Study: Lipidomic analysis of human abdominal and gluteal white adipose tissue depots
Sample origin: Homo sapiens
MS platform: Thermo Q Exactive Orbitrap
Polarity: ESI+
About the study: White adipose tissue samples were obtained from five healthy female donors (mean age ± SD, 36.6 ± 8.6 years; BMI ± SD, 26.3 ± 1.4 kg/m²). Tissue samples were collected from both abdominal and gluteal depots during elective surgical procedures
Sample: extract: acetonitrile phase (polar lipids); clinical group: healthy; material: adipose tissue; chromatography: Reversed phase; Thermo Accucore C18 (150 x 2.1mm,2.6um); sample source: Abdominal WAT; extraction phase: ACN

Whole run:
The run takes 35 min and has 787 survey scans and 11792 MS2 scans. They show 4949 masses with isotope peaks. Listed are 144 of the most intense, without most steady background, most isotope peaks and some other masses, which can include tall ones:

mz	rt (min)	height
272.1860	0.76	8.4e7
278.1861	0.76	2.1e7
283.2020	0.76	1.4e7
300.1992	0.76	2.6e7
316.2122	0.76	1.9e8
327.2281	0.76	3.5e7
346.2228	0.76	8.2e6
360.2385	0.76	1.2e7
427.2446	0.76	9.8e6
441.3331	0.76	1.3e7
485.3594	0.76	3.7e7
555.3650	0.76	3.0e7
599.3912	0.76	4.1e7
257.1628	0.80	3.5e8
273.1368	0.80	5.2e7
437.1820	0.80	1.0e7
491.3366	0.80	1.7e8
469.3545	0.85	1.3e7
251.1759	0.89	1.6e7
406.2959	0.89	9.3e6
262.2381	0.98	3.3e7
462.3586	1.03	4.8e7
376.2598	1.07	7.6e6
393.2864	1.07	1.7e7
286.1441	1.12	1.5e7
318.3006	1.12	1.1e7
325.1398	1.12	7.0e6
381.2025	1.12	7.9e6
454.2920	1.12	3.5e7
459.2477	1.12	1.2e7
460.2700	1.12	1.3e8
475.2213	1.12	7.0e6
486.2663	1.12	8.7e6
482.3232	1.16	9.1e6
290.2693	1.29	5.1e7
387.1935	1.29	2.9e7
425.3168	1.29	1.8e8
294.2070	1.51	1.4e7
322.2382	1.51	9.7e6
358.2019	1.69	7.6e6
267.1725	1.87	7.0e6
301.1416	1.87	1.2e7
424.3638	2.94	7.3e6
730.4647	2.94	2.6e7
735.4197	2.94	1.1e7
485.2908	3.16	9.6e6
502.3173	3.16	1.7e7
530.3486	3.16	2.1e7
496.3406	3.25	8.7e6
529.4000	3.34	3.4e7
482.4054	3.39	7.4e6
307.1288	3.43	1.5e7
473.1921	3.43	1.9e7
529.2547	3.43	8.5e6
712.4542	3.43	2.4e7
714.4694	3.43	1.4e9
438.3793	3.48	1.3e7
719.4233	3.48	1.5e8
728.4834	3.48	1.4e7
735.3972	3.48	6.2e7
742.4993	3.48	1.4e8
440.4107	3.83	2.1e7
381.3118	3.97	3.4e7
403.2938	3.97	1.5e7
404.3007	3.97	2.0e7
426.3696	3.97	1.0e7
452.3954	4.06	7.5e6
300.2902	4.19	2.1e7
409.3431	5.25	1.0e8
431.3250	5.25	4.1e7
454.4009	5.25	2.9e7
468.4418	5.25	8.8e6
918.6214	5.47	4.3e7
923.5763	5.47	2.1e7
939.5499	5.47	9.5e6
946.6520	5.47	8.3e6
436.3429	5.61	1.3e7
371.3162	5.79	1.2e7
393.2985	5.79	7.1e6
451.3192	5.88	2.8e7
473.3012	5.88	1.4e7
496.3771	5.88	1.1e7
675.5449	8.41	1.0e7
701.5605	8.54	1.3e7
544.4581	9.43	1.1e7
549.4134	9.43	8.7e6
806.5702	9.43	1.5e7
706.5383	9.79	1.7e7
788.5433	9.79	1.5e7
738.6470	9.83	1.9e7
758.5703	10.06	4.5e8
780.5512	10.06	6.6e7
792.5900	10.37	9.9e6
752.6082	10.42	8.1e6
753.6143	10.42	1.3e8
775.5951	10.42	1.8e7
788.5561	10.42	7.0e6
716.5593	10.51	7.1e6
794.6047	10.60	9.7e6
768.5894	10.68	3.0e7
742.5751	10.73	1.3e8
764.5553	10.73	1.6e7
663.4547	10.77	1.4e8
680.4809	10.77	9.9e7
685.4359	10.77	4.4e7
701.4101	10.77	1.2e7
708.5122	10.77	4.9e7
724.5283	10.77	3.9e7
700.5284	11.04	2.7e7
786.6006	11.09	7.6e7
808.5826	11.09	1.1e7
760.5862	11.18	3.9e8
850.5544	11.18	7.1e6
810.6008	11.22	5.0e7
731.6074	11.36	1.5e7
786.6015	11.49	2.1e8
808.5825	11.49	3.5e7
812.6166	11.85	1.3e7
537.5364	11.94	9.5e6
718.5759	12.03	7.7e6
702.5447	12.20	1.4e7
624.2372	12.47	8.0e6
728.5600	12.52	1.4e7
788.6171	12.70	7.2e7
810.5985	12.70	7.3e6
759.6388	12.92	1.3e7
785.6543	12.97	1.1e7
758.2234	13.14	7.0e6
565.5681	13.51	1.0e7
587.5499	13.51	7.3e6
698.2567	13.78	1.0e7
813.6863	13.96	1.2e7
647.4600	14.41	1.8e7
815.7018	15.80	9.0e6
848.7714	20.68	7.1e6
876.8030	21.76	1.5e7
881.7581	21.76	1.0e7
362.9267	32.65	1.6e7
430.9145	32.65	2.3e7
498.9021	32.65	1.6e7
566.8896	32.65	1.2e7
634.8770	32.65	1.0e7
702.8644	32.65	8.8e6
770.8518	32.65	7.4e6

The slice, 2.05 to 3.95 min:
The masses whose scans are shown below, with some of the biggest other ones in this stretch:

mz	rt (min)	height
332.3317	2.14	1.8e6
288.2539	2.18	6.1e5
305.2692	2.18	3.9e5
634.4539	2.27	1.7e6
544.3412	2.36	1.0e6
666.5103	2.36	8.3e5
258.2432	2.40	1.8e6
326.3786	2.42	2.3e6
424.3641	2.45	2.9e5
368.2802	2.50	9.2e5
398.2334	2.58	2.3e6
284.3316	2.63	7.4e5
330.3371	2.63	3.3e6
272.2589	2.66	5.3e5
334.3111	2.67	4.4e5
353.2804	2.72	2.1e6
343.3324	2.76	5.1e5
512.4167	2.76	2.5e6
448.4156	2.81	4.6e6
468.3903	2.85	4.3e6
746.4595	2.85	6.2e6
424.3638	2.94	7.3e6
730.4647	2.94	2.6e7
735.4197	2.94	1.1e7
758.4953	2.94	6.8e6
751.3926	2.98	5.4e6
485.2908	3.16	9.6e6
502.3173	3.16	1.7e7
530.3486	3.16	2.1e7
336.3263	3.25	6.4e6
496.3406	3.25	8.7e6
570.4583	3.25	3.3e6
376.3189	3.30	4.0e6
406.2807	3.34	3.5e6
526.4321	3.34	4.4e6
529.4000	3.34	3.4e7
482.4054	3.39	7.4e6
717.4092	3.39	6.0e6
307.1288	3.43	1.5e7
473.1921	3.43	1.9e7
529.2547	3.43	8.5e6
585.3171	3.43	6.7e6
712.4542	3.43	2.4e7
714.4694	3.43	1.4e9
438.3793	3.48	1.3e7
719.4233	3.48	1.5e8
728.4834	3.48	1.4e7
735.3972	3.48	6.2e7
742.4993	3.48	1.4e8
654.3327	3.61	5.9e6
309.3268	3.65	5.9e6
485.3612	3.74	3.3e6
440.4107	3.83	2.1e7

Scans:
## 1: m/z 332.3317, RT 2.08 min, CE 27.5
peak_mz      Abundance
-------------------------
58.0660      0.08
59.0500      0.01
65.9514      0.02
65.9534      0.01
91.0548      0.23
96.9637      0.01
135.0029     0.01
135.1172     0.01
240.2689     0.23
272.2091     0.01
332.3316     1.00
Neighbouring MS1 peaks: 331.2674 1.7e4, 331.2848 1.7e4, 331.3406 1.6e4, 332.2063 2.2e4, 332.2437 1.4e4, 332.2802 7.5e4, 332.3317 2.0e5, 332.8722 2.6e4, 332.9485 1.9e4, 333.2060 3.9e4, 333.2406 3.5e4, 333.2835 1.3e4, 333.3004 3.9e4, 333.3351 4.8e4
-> Benzyl-dimethyl-tetradecylammonium, CCCCCCCCCCCCCC[N+](C)(C)Cc1ccccc1 or a close isomer (C23H42N, [M]+).
Annotated peaks: 58.0660 C3H8N+; 91.0548 C7H7+; 240.2689 C16H34N+ (C7H8 lost); 332.3316 precursor

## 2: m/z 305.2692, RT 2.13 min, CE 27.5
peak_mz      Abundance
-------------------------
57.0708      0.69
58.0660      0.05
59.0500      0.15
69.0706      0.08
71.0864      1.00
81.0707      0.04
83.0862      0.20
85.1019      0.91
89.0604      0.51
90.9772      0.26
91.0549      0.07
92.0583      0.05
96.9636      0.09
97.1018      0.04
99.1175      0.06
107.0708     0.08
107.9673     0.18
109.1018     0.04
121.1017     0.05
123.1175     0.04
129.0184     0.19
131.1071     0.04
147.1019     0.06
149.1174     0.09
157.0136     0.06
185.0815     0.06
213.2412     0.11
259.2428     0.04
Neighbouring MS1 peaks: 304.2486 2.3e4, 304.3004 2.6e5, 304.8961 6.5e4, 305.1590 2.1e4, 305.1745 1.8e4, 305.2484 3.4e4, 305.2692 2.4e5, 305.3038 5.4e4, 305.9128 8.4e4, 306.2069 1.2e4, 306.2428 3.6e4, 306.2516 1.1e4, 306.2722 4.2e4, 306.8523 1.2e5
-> Likely formula C17H36O4 ([M+H]+, ion C17H37O4+).
Annotated peaks: 57.0708 C4H9+; 59.0500 C3H7O+; 69.0706 C5H9+; 71.0864 C5H11+; 81.0707 C6H9+; 83.0862 C6H11+; 85.1019 C6H13+; 91.0549 C7H7+; 99.1175 C7H15+; 107.0708 C4H11O3+; 121.1017 C9H13+; 123.1175 C9H15+; 147.1019 C7H15O3+; 149.1174 C7H17O3+

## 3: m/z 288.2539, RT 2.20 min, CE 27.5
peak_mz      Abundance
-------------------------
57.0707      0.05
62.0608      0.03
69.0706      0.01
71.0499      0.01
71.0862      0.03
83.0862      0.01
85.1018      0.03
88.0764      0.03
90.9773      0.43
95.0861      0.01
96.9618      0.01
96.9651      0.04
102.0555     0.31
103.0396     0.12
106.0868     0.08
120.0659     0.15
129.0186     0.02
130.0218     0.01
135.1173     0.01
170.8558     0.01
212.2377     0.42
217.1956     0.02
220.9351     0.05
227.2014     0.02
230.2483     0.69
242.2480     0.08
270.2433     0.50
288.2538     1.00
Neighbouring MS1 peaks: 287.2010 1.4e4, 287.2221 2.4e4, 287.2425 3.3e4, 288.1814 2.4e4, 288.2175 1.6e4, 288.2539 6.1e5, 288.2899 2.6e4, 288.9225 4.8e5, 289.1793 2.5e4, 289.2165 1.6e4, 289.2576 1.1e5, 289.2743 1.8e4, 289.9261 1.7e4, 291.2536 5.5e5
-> Likely formula C16H33NO3 ([M+H]+, ion C16H34NO3+).
Annotated peaks: 57.0707 C4H9+; 62.0608 C2H8NO+; 71.0862 C5H11+; 88.0764 C4H10NO+; 102.0555 C4H8NO2+; 103.0396 C4H7O3+; 106.0868 C4H12NO2+; 120.0659 C4H10NO3+; 212.2377 C14H30N+ (C2H4O3 lost); 230.2483 C14H32NO+ (C2H2O2 lost); 242.2480 C15H32NO+ (CH2O2 lost); 270.2433 C16H32NO2+ (H2O lost); 288.2538 precursor

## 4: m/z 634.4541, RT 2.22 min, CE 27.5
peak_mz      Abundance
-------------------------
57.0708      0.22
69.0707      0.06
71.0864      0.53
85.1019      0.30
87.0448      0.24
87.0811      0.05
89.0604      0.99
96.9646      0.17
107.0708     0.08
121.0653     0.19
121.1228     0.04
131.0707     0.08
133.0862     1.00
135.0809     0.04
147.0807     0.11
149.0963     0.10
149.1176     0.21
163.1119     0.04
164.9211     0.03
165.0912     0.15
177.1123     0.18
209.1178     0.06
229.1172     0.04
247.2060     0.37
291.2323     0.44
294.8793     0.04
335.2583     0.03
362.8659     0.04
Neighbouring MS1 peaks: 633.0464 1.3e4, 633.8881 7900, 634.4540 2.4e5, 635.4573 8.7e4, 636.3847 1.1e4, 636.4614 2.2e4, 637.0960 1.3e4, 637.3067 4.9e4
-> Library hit: Nonoxynol-9; C33H60O10; [M+NH4]+; C(COCCOCCOCCOCCOCCOc1ccc(CCCCCCCCC)cc1)OCCOCCOCCO.
Annotated peaks: 57.0708 C4H9+ (*CCCC); 71.0864 C5H11+ (*CCCCC); 85.1019 C6H13+ (*CCCCCC); 87.0448 C4H7O2+; 89.0604 C4H9O2+ (*CCOCCO); 107.0708 C4H11O3+ (*OCCOCCO); 121.0653 C8H9O+; 131.0707 C6H11O3+; 133.0862 C6H13O3+ (*CCOCCOCCO); 135.0809 C9H11O+; 147.0807 C10H11O+; 149.0963 C10H13O+; 163.1119 C11H15O+; 165.0912 C10H13O2+; 177.1123 C8H17O4+ (*CCOCCOCCOCCO); 209.1178 C12H17O3+; 247.2060 C17H27O+ (*CCOc1ccc(CCCCCCCCC)cc1); 291.2323 C19H31O2+ (*CCOCCOc1ccc(CCCCCCCCC)cc1)

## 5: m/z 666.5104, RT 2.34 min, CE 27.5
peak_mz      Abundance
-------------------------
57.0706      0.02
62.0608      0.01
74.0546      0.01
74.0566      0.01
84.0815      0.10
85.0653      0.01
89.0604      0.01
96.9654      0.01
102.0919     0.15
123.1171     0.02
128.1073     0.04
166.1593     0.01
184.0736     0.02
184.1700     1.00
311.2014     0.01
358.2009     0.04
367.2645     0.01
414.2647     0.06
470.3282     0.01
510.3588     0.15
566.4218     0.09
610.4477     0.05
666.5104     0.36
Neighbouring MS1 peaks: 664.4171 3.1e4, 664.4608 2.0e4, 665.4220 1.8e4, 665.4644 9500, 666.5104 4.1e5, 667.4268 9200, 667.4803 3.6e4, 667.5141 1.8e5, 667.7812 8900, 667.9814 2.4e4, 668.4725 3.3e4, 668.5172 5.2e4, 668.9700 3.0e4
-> Tentative composition C42H68NO5+.
Annotated peaks: 84.0815 C5H10N+; 102.0919 C5H12NO+; 128.1073 C7H14NO+; 184.1700 C11H22NO+; 414.2647 C25H36NO4+; 510.3588 C32H48NO4+; 566.4218 C36H56NO4+; 610.4477 C38H60NO5+ (C4H8 lost); 666.5104 precursor

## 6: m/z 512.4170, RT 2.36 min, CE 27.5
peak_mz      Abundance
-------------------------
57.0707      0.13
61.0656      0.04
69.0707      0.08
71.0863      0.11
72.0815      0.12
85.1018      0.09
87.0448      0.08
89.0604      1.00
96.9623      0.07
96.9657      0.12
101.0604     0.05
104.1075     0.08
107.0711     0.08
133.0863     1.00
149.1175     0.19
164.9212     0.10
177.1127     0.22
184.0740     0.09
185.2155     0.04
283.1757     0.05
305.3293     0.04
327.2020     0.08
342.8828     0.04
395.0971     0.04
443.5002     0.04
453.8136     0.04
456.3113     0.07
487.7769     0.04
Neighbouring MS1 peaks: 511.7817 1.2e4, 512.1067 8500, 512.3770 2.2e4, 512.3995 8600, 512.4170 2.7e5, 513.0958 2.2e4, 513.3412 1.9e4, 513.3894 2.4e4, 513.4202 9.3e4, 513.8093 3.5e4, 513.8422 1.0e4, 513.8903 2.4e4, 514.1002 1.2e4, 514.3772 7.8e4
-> Likely formula C26H54O8 ([M+NH4]+, ion C26H58NO8+).
Possible structures for C26H54O8 [M+NH4]+ (probability): 0.16 Dodecylheptaglycol, CCCCCCCCCCCCOCCOCCOCCOCCOCCOCCOCCO; 0.04 CCCCCCCCCCC(C)OCCOCCOCCOCCOCCOCCOCCO (in silico); 0.80 not listed
Annotated peaks: 57.0707 C4H9+; 61.0656 C3H9O+; 69.0707 C5H9+; 71.0863 C5H11+; 85.1018 C6H13+; 87.0448 C4H7O2+; 89.0604 C4H9O2+; 101.0604 C5H9O2+; 107.0711 C4H11O3+; 133.0863 C6H13O3+; 149.1175 C7H17O3+; 177.1127 C8H17O4+; 283.1757 C12H27O7+; 327.2020 C14H31O8+

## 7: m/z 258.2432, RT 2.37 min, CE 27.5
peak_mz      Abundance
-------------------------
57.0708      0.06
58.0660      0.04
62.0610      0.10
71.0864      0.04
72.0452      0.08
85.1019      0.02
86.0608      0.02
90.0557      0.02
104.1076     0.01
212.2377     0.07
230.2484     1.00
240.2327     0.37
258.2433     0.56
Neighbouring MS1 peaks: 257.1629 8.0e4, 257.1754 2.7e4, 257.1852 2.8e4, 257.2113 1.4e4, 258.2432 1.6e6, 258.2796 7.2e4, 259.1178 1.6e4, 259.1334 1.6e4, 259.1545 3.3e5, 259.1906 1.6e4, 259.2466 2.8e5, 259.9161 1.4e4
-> Likely formula C15H31NO2 ([M+H]+, ion C15H32NO2+). Likely class: Carboxylic acids and derivatives.
Possible structures for C15H31NO2 [M+H]+ (probability): 0.20 CCCCCCCCCCCCN(C=O)CCO (in silico); 0.80 not listed
Annotated peaks: 57.0708 C4H9+; 62.0610 C2H8NO+; 71.0864 C5H11+; 72.0452 C3H6NO+; 212.2377 C14H30N+ (CH2O2 lost); 230.2484 C14H32NO+ (CO lost); 240.2327 C15H30NO+ (H2O lost); 258.2433 precursor

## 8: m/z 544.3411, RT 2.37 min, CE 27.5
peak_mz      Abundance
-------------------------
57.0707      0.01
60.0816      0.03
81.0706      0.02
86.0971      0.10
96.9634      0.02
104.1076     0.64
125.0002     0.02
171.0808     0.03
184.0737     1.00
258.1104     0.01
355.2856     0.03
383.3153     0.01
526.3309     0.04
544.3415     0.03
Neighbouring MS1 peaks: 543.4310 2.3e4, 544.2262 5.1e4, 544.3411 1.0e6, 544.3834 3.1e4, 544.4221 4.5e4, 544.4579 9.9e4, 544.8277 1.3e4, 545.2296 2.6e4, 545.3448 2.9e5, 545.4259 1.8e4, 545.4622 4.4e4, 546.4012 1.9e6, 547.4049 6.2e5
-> lysophosphatidylcholine; LPC 20:4; C28H50NO7P; [M+H]+.
Annotated peaks: 86.0971 C5H12N+; 104.1076 C5H14NO+; 184.0737 C5H15NO4P+; 544.3415 precursor

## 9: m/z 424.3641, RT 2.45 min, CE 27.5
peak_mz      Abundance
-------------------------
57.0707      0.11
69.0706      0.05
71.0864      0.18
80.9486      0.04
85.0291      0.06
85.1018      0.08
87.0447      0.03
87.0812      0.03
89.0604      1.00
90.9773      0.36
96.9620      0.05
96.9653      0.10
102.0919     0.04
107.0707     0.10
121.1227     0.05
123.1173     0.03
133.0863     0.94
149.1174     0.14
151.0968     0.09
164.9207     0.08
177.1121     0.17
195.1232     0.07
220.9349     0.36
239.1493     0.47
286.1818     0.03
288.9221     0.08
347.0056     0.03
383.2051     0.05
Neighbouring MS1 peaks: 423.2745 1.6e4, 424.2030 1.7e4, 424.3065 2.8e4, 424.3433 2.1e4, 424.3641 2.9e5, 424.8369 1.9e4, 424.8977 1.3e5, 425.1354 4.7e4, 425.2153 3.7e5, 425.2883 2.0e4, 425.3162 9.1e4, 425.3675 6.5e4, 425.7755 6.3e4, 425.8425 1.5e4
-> Laureth-5, CCCCCCCCCCCCOCCOCCOCCOCCOCCO or a close isomer (C22H46O6, [M+NH4]+).
Possible structures for C22H46O6 [M+NH4]+ (probability): 0.31 Laureth-5, CCCCCCCCCCCCOCCOCCOCCOCCOCCO; 0.11 CCCCCCCCCCC(C)OCCOCCOCCOCCOCCO; 0.58 not listed
Annotated peaks: 57.0707 C4H9+; 69.0706 C5H9+; 71.0864 C5H11+; 85.0291 C4H5O2+; 85.1018 C6H13+; 107.0707 C4H11O3+; 149.1174 C7H17O3+; 151.0968 C6H15O4+; 195.1232 C8H19O5+; 239.1493 C10H23O6+

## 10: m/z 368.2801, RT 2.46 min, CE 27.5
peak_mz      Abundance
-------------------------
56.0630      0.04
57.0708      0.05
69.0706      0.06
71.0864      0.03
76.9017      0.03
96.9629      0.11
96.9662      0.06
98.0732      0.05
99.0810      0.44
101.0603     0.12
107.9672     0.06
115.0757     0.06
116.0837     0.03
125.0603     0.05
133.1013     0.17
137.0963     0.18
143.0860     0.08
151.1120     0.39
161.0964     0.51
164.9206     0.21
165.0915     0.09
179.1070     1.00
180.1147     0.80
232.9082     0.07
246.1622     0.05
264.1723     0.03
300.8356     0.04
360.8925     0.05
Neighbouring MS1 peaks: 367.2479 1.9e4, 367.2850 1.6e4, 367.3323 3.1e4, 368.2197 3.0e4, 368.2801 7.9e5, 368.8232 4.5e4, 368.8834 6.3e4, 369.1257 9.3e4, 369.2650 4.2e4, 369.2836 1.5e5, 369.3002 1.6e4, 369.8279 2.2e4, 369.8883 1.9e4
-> Tentative composition C21H38NO4+.
Annotated peaks: 57.0708 C4H9+; 69.0706 C5H9+; 99.0810 C6H11O+; 101.0603 C5H9O2+; 115.0757 C6H11O2+; 125.0603 C7H9O2+; 133.1013 C10H13+; 137.0963 C9H13O+; 143.0860 C11H11+; 151.1120 C10H15O+; 161.0964 C11H13O+; 165.0915 C10H13O2+; 179.1070 C11H15O2+; 180.1147 C11H16O2+•

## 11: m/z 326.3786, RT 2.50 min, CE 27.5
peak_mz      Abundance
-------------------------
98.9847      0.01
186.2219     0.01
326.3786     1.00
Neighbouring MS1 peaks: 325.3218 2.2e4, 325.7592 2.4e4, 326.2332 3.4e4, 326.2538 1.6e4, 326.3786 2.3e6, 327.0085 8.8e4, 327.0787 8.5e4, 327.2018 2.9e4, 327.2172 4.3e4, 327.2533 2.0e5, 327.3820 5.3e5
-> Didecyl-dimethylammonium, CCCCCCCCCC[N+](C)(C)CCCCCCCCCC or a close isomer (C22H48N, [M]+).
Annotated peaks: 186.2219 C12H28N+; 326.3786 precursor

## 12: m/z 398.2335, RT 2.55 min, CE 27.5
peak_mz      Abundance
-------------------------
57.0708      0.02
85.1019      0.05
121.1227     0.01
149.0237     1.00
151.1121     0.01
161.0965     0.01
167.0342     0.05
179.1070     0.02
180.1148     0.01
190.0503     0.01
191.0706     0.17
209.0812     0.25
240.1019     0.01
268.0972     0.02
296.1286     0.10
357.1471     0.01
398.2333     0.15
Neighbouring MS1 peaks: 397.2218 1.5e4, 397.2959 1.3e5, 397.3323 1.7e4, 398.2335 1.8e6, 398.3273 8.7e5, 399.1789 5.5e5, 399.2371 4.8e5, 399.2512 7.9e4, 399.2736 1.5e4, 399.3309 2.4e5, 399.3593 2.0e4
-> Ion formula C24H32NO4+; adduct and structure open.
Annotated peaks: 85.1019 C6H13+; 149.0237 C8H5O3+; 167.0342 C8H7O4+; 191.0706 C11H11O3+; 209.0812 C11H13O4+; 296.1286 C18H18NO3+; 398.2333 precursor

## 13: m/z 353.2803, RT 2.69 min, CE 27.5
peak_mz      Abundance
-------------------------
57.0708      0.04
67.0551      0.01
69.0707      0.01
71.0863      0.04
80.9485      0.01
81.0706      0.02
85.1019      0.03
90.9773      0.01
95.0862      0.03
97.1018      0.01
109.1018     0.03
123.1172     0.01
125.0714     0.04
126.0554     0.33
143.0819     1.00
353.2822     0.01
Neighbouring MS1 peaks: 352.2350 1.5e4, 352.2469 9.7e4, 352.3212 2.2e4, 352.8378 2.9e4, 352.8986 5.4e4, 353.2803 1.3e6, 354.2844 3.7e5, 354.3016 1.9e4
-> Ion formula C20H37N2O3+; adduct and structure open.
Annotated peaks: 71.0863 C5H11+; 125.0714 C6H9N2O+; 126.0554 C6H8NO2+; 143.0819 C6H11N2O2+; 353.2822 precursor

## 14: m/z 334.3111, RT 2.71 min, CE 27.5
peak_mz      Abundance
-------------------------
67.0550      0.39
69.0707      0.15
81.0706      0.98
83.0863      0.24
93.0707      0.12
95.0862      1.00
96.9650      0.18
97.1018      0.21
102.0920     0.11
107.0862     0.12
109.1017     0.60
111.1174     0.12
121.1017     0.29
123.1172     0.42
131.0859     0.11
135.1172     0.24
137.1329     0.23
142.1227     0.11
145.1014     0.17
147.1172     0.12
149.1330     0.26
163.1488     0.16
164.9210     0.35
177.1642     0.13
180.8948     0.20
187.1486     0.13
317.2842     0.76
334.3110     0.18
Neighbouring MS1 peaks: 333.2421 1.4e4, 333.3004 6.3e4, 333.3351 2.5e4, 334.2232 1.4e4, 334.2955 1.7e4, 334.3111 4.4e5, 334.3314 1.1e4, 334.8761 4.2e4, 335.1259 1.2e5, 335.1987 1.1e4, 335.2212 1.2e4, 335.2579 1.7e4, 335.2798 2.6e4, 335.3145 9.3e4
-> Ion formula C22H40NO+; adduct and structure open.
Annotated peaks: 67.0550 C5H7+; 69.0707 C5H9+; 81.0706 C6H9+; 83.0863 C6H11+; 93.0707 C7H9+; 95.0862 C7H11+; 97.1018 C7H13+; 102.0920 C5H12NO+; 107.0862 C8H11+; 109.1017 C8H13+; 111.1174 C8H15+; 121.1017 C9H13+; 123.1172 C9H15+; 131.0859 C10H11+; 135.1172 C10H15+; 137.1329 C10H17+; 142.1227 C8H16NO+; 145.1014 C11H13+; 147.1172 C11H15+; 149.1330 C11H17+; 163.1488 C12H19+; 177.1642 C13H21+; 334.3110 precursor

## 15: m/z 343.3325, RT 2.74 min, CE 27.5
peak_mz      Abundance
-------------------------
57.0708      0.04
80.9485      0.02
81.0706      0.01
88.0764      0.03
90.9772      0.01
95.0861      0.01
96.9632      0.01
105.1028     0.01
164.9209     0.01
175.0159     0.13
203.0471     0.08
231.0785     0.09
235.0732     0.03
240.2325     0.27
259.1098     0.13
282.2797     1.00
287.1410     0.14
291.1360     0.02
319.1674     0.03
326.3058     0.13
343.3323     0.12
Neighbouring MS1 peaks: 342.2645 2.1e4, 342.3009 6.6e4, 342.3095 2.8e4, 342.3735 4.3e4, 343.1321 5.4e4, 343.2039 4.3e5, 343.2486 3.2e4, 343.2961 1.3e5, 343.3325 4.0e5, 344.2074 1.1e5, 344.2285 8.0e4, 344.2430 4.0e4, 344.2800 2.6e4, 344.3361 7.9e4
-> Formula candidates: C20H43N2O2+, score 0.92. The first would be C20H42N2O2 as [M+H]+. Under C20H43N2O2+: assigned ions: 326.3058 C20H40NO2+, 282.2797 C18H36NO+, 240.2325 C15H30NO+, 57.0708 C4H9+. The spectrum may be mixed.

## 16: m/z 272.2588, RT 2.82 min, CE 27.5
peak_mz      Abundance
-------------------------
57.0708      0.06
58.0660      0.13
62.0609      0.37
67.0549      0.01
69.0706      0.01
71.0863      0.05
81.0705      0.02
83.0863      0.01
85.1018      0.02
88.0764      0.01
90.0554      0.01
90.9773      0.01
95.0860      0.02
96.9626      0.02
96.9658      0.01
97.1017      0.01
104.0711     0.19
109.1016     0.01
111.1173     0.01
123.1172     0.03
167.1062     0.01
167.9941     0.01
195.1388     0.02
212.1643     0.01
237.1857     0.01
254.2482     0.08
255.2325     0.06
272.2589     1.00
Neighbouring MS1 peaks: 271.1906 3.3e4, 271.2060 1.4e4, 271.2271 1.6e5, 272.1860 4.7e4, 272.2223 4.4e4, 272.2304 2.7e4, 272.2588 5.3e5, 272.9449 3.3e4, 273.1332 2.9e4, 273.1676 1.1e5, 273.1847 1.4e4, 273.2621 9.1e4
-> N-acylethanolamine; NAE 14:0; C16H33NO2; [M+H]+.
Annotated peaks: 57.0708 C4H9+; 58.0660 C3H8N+; 62.0609 C2H8NO+; 71.0863 C5H11+; 81.0705 C6H9+; 85.1018 C6H13+; 95.0860 C7H11+; 104.0711 C4H10NO2+; 123.1172 C9H15+; 254.2482 C16H32NO+ (H2O lost); 255.2325 C16H31O2+ (NH3 lost); 272.2589 precursor

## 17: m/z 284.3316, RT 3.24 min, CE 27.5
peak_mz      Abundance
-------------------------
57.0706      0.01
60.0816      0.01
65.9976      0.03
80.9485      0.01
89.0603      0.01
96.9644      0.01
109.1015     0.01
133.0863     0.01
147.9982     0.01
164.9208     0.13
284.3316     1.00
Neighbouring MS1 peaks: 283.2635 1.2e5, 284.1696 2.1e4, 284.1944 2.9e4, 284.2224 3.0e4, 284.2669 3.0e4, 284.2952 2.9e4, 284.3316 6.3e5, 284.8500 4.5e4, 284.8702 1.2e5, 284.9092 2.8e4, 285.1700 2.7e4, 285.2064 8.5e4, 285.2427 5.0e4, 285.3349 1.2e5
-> Tentative composition C19H42N+. The call may need more than this one scan.

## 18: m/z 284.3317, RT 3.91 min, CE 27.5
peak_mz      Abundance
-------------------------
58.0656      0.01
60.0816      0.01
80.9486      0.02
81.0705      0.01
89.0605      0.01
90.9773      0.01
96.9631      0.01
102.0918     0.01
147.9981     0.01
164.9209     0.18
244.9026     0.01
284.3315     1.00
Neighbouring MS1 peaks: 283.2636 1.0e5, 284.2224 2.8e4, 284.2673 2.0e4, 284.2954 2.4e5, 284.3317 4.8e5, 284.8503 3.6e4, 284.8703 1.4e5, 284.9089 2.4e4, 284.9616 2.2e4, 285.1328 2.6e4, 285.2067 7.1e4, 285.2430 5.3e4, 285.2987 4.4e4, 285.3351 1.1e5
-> Tentative composition C19H42N+. The call may need more than this one scan.

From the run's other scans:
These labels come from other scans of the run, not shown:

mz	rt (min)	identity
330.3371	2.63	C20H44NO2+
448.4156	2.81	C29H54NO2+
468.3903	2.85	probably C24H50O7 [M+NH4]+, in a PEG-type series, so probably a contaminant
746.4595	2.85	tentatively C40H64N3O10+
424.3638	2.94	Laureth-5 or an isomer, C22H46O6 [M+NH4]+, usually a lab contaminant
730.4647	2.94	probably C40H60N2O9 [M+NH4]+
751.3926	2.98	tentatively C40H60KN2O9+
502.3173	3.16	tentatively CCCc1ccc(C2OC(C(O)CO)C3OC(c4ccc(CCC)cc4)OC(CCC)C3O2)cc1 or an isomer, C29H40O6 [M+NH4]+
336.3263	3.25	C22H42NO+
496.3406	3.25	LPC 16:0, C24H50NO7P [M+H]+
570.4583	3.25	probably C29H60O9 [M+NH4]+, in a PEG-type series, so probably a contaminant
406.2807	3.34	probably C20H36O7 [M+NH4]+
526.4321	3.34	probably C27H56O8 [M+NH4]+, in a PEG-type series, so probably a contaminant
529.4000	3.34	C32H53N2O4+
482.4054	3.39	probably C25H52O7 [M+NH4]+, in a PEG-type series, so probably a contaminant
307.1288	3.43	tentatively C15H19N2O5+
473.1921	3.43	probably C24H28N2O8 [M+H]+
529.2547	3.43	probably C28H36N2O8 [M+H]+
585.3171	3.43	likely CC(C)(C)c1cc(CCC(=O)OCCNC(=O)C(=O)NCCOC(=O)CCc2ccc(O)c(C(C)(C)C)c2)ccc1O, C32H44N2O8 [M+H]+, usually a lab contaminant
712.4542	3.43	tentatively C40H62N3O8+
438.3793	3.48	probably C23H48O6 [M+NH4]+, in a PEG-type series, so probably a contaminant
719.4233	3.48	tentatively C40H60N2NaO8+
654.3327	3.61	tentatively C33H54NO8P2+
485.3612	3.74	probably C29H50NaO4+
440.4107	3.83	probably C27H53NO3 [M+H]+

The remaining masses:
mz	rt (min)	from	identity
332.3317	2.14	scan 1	Benzyl-dimethyl-tetradecylammonium or an isomer, C23H42N [M]+, usually a lab contaminant
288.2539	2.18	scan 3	probably C16H33NO3 [M+H]+
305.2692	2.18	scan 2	probably C17H36O4 [M+H]+
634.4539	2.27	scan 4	putatively Nonoxynol-9, C33H60O10 [M+NH4]+, usually a lab contaminant
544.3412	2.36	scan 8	LPC 20:4, C28H50NO7P [M+H]+
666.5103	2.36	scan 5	tentatively C42H68NO5+
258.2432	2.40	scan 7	probably C15H31NO2 [M+H]+
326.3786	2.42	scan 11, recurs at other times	Didecyl-dimethylammonium or an isomer, C22H48N [M]+, usually a lab contaminant (perhaps background, or a peak's tail)
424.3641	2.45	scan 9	Laureth-5 or an isomer, C22H46O6 [M+NH4]+, usually a lab contaminant
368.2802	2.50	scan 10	tentatively C21H38NO4+
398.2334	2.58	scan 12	C24H32NO4+
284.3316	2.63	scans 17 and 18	tentatively C19H42N+
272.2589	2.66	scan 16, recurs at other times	NAE 14:0, C16H33NO2 [M+H]+ (perhaps background, or a peak's tail)
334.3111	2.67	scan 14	C22H40NO+
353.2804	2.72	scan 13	C20H37N2O3+
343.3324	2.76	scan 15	unknown
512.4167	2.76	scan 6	probably C26H54O8 [M+NH4]+, in a PEG-type series, so probably a contaminant
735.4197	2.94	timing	probably [M+Na]+ of the molecule that gives 730.4647 (C40H60N2O9)
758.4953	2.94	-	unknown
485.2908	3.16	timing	probably [M+H]+ of the molecule that gives 502.3173 (C29H40O6)
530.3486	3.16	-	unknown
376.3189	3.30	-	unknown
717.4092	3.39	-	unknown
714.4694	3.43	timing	probably [M+NH4]+ of the molecule that gives 719.4233 (tentatively C40H60N2O8)
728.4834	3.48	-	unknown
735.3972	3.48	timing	probably [M+K]+ of the molecule that gives 719.4233 (tentatively C40H60N2O8)
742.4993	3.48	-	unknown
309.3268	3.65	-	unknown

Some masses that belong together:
- At 2.94 min, 2 masses probably come from one molecule, C40H60N2O9: 730.4647 [M+NH4]+ and 735.4197 [M+Na]+.
- At 3.16 min, 2 masses probably come from one molecule, tentatively CCCc1ccc(C2OC(C(O)CO)C3OC(c4ccc(CCC)cc4)OC(CCC)C3O2)cc1 or an isomer (C29H40O6): 502.3173 [M+NH4]+ and 485.2908 [M+H]+.
- At 3.48 min, 3 masses probably come from one molecule, C40H60N2O8: 719.4233 [M+Na]+, 714.4694 [M+NH4]+ and 735.3972 [M+K]+.